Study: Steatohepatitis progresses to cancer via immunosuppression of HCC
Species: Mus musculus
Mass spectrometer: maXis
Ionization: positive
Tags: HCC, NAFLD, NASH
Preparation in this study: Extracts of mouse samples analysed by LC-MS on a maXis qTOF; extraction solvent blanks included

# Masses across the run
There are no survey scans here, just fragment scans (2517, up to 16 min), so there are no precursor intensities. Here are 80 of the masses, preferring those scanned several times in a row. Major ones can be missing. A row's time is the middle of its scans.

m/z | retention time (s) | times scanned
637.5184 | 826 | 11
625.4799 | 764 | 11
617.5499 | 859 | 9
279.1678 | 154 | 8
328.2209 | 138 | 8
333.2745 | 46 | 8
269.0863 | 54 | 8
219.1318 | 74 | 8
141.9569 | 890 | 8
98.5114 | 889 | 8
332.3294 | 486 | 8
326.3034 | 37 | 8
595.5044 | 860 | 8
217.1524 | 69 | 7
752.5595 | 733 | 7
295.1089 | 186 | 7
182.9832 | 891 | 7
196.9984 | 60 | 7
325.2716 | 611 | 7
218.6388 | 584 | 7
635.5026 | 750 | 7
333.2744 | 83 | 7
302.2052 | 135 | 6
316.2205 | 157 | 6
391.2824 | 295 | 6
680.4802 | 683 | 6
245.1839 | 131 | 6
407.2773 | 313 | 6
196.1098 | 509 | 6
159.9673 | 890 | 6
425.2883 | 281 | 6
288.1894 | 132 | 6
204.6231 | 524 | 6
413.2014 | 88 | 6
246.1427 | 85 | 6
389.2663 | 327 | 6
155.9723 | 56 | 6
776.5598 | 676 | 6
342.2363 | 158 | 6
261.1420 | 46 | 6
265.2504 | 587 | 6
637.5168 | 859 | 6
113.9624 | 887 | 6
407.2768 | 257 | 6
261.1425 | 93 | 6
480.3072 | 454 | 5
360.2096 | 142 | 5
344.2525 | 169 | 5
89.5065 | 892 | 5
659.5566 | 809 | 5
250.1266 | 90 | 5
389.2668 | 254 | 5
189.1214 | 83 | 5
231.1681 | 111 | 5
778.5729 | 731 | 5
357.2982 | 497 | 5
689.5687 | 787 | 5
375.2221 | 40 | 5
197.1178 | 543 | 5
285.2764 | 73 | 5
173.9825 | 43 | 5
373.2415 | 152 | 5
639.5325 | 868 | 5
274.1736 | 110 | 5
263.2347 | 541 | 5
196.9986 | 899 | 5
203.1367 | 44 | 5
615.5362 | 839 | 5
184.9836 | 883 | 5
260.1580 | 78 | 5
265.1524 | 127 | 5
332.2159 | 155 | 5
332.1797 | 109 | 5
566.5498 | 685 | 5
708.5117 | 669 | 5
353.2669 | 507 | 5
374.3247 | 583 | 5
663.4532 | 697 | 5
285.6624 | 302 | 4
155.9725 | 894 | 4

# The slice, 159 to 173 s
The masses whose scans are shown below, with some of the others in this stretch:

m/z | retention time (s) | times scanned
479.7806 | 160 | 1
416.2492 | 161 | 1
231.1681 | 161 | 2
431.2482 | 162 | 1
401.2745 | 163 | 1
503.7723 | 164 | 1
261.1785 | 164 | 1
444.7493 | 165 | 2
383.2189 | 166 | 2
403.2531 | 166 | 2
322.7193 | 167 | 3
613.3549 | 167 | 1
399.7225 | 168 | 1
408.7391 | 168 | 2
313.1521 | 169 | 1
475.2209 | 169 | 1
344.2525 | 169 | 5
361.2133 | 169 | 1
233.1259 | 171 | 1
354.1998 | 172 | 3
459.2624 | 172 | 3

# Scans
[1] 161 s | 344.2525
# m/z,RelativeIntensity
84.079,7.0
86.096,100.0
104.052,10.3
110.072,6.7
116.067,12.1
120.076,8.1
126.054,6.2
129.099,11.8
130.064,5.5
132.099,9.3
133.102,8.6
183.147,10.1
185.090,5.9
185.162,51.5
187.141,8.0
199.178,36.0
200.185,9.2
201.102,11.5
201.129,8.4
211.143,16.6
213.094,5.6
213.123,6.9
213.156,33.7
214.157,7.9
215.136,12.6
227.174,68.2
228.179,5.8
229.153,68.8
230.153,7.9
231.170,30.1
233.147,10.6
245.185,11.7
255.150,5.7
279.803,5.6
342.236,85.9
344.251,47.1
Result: [M+H]+ of C17H33N3O4; a weak lead is Leu-Ile-Val, CCC(C)C(NC(=O)C(N)CC(C)C)C(=O)NC(C(=O)O)C(C)C or something close to it.
Peak formulas, by exact mass: 84.079 C5H10N+; 86.096 C5H12N+; 120.076 C3H10N3O2+; 126.054 C6H8NO2+; 130.064 C9H8N+; 183.147 C10H19N2O+ (loss of C7H15NO3); 185.090 C8H13N2O3+ (loss of C9H21NO); 185.162 C10H21N2O+ (loss of C7H13NO3); 187.141 C9H19N2O2+ (loss of C8H15NO2); 199.178 C11H23N2O+ (loss of C6H11NO3); 211.143 C11H19N2O2+ (loss of C6H15NO2); 213.123 C10H17N2O3+ (loss of C7H17NO); 213.156 C11H21N2O2+ (loss of C6H13NO2); 215.136 C10H19N2O3+ (loss of C7H15NO); 227.174 C12H23N2O2+ (loss of C5H11NO2); 229.153 C11H21N2O3+ (loss of C6H13NO); 230.153 C15H20NO+; 233.147 C10H21N2O4+ (loss of C7H13N); 245.185 C12H25N2O3+ (loss of C5H9NO); 344.251 C17H34N3O4+ (precursor)

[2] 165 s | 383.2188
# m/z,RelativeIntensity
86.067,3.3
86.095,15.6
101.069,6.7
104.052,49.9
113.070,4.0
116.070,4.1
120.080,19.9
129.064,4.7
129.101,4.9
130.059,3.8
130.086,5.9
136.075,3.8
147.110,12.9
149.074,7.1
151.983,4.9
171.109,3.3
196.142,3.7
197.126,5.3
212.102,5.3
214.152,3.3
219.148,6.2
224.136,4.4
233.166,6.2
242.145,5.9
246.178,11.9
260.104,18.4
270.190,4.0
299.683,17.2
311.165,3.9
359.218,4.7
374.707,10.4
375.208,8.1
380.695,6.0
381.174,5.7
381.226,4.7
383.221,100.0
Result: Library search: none. No formula scored well. Low-mass fragments fit 147.110 C6H15N2O2+, 120.080 C8H10N+, 116.070 C5H10NO2+, 101.069 C4H9N2O+, 86.095 C5H12N+.

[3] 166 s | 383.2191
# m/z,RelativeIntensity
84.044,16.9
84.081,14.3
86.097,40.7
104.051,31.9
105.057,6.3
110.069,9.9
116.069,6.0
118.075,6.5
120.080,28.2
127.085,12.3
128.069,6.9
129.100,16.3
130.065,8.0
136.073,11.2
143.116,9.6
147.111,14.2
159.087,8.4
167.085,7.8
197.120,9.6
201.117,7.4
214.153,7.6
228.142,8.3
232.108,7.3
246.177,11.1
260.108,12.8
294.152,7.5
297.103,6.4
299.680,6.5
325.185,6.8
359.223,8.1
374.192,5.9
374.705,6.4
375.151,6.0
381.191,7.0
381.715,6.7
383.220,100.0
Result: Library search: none. No formula scored well. Low-mass fragments fit 147.111 C6H15N2O2+, 120.080 C8H10N+, 116.069 C5H10NO2+, 86.097 C5H12N+, 84.081 C5H10N+.

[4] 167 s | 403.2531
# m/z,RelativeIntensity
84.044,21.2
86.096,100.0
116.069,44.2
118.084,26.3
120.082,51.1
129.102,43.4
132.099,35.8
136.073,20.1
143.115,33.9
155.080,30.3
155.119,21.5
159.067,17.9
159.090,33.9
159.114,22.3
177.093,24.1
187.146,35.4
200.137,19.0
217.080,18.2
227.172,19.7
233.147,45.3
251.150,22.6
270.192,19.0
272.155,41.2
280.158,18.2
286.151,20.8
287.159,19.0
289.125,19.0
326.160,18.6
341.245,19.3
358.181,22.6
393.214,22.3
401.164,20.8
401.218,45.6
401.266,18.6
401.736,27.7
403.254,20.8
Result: C18H35N4O6+; most likely C18H34N4O6 as [M+H]+. No structure assigned. This scan alone may not settle the call.
Peak formulas, by exact mass: 84.044 C4H6NO+; 86.096 C5H12N+; 116.069 C5H10NO2+; 129.102 C6H13N2O+; 143.115 C7H15N2O+; 155.080 C7H11N2O2+; 159.090 C10H11N2+; 159.114 C12H15+; 187.146 C14H19+; 200.137 C9H18N3O2+; 217.080 C8H13N2O5+ (loss of C10H22N2O); 227.172 C12H23N2O2+ (loss of C6H12N2O4); 233.147 C10H21N2O4+ (loss of C8H14N2O2); 272.155 C12H22N3O4+ (loss of C6H13NO2); 286.151 C16H20N3O2+; 287.159 C13H23N2O5+ (loss of C5H12N2O); 403.254 C18H35N4O6+ (precursor)

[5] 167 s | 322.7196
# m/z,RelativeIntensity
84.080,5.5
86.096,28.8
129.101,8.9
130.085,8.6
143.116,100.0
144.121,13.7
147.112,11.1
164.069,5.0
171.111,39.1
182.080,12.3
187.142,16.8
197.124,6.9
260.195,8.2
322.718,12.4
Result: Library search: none. No formula scored well. Low-mass fragments fit 86.096 C5H12N+, 84.080 C5H10N+.

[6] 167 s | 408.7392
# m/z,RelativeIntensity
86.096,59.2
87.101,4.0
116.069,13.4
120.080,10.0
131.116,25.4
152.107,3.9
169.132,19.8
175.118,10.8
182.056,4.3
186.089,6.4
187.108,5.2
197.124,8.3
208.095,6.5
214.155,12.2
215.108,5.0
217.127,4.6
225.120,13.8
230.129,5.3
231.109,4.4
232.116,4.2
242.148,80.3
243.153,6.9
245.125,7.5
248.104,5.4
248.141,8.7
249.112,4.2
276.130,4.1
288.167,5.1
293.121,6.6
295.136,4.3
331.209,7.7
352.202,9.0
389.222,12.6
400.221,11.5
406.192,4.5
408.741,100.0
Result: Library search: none. No formula scored well. Low-mass fragments fit 116.069 C5H10NO2+, 86.096 C5H12N+.

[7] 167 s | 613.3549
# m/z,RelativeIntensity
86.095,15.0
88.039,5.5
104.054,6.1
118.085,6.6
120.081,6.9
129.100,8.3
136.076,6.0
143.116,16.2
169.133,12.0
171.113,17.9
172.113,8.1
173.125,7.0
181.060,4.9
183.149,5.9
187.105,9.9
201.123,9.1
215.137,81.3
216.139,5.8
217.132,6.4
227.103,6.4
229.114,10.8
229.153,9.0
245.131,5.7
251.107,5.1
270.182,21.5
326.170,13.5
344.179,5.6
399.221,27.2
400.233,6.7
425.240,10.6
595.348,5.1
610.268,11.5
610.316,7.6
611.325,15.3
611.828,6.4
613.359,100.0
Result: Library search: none. No formula scored well. Low-mass fragments fit 169.133 C9H17N2O+, 118.085 C5H12NO2+, 88.039 C3H6NO2+, 86.095 C5H12N+.

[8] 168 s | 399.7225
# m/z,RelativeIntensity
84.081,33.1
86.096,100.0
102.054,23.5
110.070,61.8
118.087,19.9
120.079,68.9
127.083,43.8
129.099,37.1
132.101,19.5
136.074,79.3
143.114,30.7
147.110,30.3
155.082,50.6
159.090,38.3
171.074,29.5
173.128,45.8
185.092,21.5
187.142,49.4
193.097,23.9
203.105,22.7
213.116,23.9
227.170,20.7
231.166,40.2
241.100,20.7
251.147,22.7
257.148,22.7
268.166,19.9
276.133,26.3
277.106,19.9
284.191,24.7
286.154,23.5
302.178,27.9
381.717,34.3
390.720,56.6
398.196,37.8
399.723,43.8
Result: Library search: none. No formula scored well. Low-mass fragments fit 147.110 C6H15N2O2+, 118.087 C5H12NO2+, 102.054 C4H8NO2+, 86.096 C5H12N+, 84.081 C5H10N+.

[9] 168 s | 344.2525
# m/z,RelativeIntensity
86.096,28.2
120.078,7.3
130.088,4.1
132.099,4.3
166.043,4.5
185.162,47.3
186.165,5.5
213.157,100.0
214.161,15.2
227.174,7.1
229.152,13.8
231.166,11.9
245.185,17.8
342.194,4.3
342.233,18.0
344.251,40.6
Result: [M+H]+ of C17H33N3O4; a weak lead is Ile-Val-Leu, CCC(C)C(N)C(=O)NC(C(=O)NC(CC(C)C)C(=O)O)C(C)C or something close to it. Class: Polypeptides.
Peak formulas, by exact mass: 86.096 C5H12N+; 120.078 C8H10N+; 132.099 C6H14NO2+; 185.162 C10H21N2O+ (loss of C7H13NO3); 213.157 C11H21N2O2+ (loss of C6H13NO2); 227.174 C12H23N2O2+ (loss of C5H11NO2); 229.152 C11H21N2O3+ (loss of C6H13NO); 231.166 C11H23N2O3+ (loss of C6H11NO); 245.185 C12H25N2O3+ (loss of C5H9NO); 344.251 C17H34N3O4+ (precursor)

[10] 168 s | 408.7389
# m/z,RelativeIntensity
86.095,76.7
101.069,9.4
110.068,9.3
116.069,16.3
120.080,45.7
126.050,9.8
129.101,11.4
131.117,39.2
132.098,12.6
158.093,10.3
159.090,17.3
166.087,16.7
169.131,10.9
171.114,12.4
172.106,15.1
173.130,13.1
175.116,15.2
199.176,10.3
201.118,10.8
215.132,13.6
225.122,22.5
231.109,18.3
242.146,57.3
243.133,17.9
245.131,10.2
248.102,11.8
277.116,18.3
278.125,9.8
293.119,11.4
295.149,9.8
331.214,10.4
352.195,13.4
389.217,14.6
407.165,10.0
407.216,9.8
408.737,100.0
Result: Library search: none. No formula scored well. Low-mass fragments fit 120.080 C8H10N+, 116.069 C5H10NO2+, 101.069 C4H9N2O+, 86.095 C5H12N+.

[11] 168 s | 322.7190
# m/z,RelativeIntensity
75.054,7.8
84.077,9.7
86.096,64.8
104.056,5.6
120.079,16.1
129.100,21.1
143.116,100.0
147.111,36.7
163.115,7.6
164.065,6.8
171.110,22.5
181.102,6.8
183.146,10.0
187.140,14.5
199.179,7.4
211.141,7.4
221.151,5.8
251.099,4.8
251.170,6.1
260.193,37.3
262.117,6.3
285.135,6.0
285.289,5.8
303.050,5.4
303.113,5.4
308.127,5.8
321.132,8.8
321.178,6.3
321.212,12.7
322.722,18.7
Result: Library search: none. No formula scored well. Low-mass fragments fit 86.096 C5H12N+, 75.054 C2H7N2O+.

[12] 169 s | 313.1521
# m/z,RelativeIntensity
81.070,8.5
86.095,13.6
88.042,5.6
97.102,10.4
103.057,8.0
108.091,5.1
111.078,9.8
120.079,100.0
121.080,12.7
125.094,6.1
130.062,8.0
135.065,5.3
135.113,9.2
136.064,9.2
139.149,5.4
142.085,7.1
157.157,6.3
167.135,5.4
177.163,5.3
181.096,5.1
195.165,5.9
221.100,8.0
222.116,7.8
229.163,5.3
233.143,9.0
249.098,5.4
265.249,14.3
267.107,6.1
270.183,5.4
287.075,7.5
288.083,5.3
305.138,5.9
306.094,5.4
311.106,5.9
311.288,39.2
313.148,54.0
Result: C18H21N2O3+; most likely C18H20N2O3 as [M+H]+. No structure assigned. Class: Carboxylic acids and derivatives.
Peak formulas, by exact mass: 81.070 C6H9+; 86.095 C5H12N+; 97.102 C7H13+; 111.078 C7H11O+; 120.079 C8H10N+ (loss of C10H11NO3); 125.094 C8H13O+ (loss of C10H8N2O2); 130.062 C9H8N+ (loss of C9H13NO3); 142.085 C7H12NO2+ (loss of C11H9NO); 181.096 C9H13N2O2+ (loss of C9H8O); 249.098 C16H13N2O+; 313.148 C18H21N2O3+ (precursor)
Possible structures for C18H20N2O3 [M+H]+ (probability): Phe-Phe, NC(Cc1ccccc1)C(=O)NC(Cc1ccccc1)C(=O)O 0.36; not listed 0.64

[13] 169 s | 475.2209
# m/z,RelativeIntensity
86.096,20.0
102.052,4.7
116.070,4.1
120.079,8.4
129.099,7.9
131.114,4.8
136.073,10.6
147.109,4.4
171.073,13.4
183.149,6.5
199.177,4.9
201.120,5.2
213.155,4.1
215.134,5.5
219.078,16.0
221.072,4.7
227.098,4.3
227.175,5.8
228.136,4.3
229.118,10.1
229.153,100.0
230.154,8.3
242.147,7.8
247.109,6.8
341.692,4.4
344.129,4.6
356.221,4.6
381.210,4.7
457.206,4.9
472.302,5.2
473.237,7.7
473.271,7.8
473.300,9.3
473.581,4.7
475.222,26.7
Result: C20H35N4O7S+; most likely C20H34N4O7S as [M+H]+. No structure assigned.
Peak formulas, by exact mass: 86.096 C5H12N+; 116.070 C5H10NO2+; 120.079 C8H10N+; 171.073 C7H11N2O3+; 183.149 C10H19N2O+; 199.177 C11H23N2O+; 201.120 C9H17N2O3+; 221.072 C11H13N2OS+; 228.136 C15H18NO+; 229.118 C10H17N2O4+; 229.153 C11H21N2O3+; 242.147 C11H20N3O3+; 344.129 C19H22NO3S+; 457.206 C20H33N4O6S+ (loss of H2O); 475.222 C20H35N4O7S+ (precursor)
Possible structures for C20H34N4O7S [M+H]+ (probability): CCC(C)C(NC(=O)C1CCCN1C(=O)C(CCSC)NC(=O)C(N)CC(=O)O)C(=O)O (in silico) 0.09; CSCCC(NC(=O)C(N)CC(=O)O)C(=O)N1CCCC1C(=O)NC(CC(C)C)C(=O)O (in silico) 0.04; not listed 0.87

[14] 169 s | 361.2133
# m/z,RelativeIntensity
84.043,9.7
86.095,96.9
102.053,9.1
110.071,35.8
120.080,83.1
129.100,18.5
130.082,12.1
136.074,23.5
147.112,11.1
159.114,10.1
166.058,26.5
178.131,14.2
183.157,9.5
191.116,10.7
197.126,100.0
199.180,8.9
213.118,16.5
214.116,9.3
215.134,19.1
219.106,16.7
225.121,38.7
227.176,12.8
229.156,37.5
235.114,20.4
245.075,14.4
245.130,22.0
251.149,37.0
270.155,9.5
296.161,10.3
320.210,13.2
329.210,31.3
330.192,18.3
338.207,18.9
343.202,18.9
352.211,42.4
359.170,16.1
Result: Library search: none. Ranked ion formulas (unconfirmed): C17H33N2O4S+, score 0.24. Mass differences fit H2O to 343.202. Low-mass fragments fit 102.053 C4H8NO2+, 86.095 C5H12N+.

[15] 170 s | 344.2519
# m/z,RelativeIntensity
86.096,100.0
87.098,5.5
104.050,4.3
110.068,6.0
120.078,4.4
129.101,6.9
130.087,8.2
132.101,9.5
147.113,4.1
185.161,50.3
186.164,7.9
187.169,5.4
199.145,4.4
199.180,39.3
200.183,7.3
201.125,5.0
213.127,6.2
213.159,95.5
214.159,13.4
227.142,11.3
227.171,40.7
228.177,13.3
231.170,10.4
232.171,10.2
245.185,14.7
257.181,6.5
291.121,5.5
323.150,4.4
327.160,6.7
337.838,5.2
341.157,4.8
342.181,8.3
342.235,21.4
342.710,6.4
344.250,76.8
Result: [M+H]+ of C17H33N3O4; a weak lead is Ile-Val-Leu, CCC(C)C(N)C(=O)NC(C(=O)NC(CC(C)C)C(=O)O)C(C)C or something close to it. Class: Polypeptides.
Peak formulas, by exact mass: 86.096 C5H12N+; 104.050 C7H6N+; 120.078 C8H10N+; 129.101 C6H13N2O+; 132.101 C6H14NO2+; 147.113 C6H15N2O2+ (loss of C11H19NO2); 185.161 C10H21N2O+ (loss of C7H13NO3); 199.145 C15H19+; 199.180 C11H23N2O+ (loss of C6H11NO3); 201.125 C14H17O+; 213.159 C11H21N2O2+ (loss of C6H13NO2); 227.171 C12H23N2O2+ (loss of C5H11NO2); 231.170 C11H23N2O3+ (loss of C6H11NO); 245.185 C12H25N2O3+ (loss of C5H9NO); 257.181 C13H25N2O3+ (loss of C4H9NO); 344.250 C17H34N3O4+ (precursor)

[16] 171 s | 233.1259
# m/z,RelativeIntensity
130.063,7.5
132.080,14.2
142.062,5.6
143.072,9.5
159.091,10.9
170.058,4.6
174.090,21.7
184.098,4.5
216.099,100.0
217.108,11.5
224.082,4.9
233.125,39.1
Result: [M+H]+ of C13H16N2O2, probably Tryptophan ethyl ester, CCOC(=O)C(N)Cc1c[nH]c2ccccc12. Class: Carboxylic acids and derivatives.
Peak formulas, by exact mass: 130.063 C9H8N+ indolylmethyl (quinolinium); 132.080 C9H10N+ (*Cc1c[nH]c2ccccc12); 159.091 C10H11N2+ tryptophan immonium; 170.058 C11H8NO+; 174.090 C11H12NO+ (loss of C2H5NO); 216.099 C13H14NO2+ (loss of NH3); 233.125 C13H17N2O2+ (precursor)
Possible structures for C13H16N2O2 [M+H]+ (probability): Tryptophan ethyl ester, CCOC(=O)C(N)Cc1c[nH]c2ccccc12 0.81; not listed 0.19

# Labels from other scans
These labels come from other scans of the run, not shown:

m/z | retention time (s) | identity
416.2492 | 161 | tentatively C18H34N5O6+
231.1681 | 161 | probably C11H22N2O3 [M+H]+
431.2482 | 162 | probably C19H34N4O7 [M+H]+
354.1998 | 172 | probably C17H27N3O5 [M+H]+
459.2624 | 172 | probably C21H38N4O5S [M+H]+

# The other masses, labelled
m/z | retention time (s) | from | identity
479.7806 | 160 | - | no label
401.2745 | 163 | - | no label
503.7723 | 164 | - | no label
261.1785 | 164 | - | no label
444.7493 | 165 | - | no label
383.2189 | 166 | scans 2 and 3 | no label
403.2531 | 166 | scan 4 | probably C18H34N4O6 [M+H]+
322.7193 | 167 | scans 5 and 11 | no label
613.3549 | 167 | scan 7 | no label
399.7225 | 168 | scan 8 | no label
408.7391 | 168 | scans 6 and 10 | no label
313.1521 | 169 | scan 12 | probably C18H20N2O3 [M+H]+
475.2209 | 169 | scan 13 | probably C20H34N4O7S [M+H]+
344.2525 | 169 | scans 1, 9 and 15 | tentatively Leu-Ile-Val or an isomer, C17H33N3O4 [M+H]+
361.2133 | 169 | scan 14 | no label
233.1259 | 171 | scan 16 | likely Tryptophan ethyl ester, C13H16N2O2 [M+H]+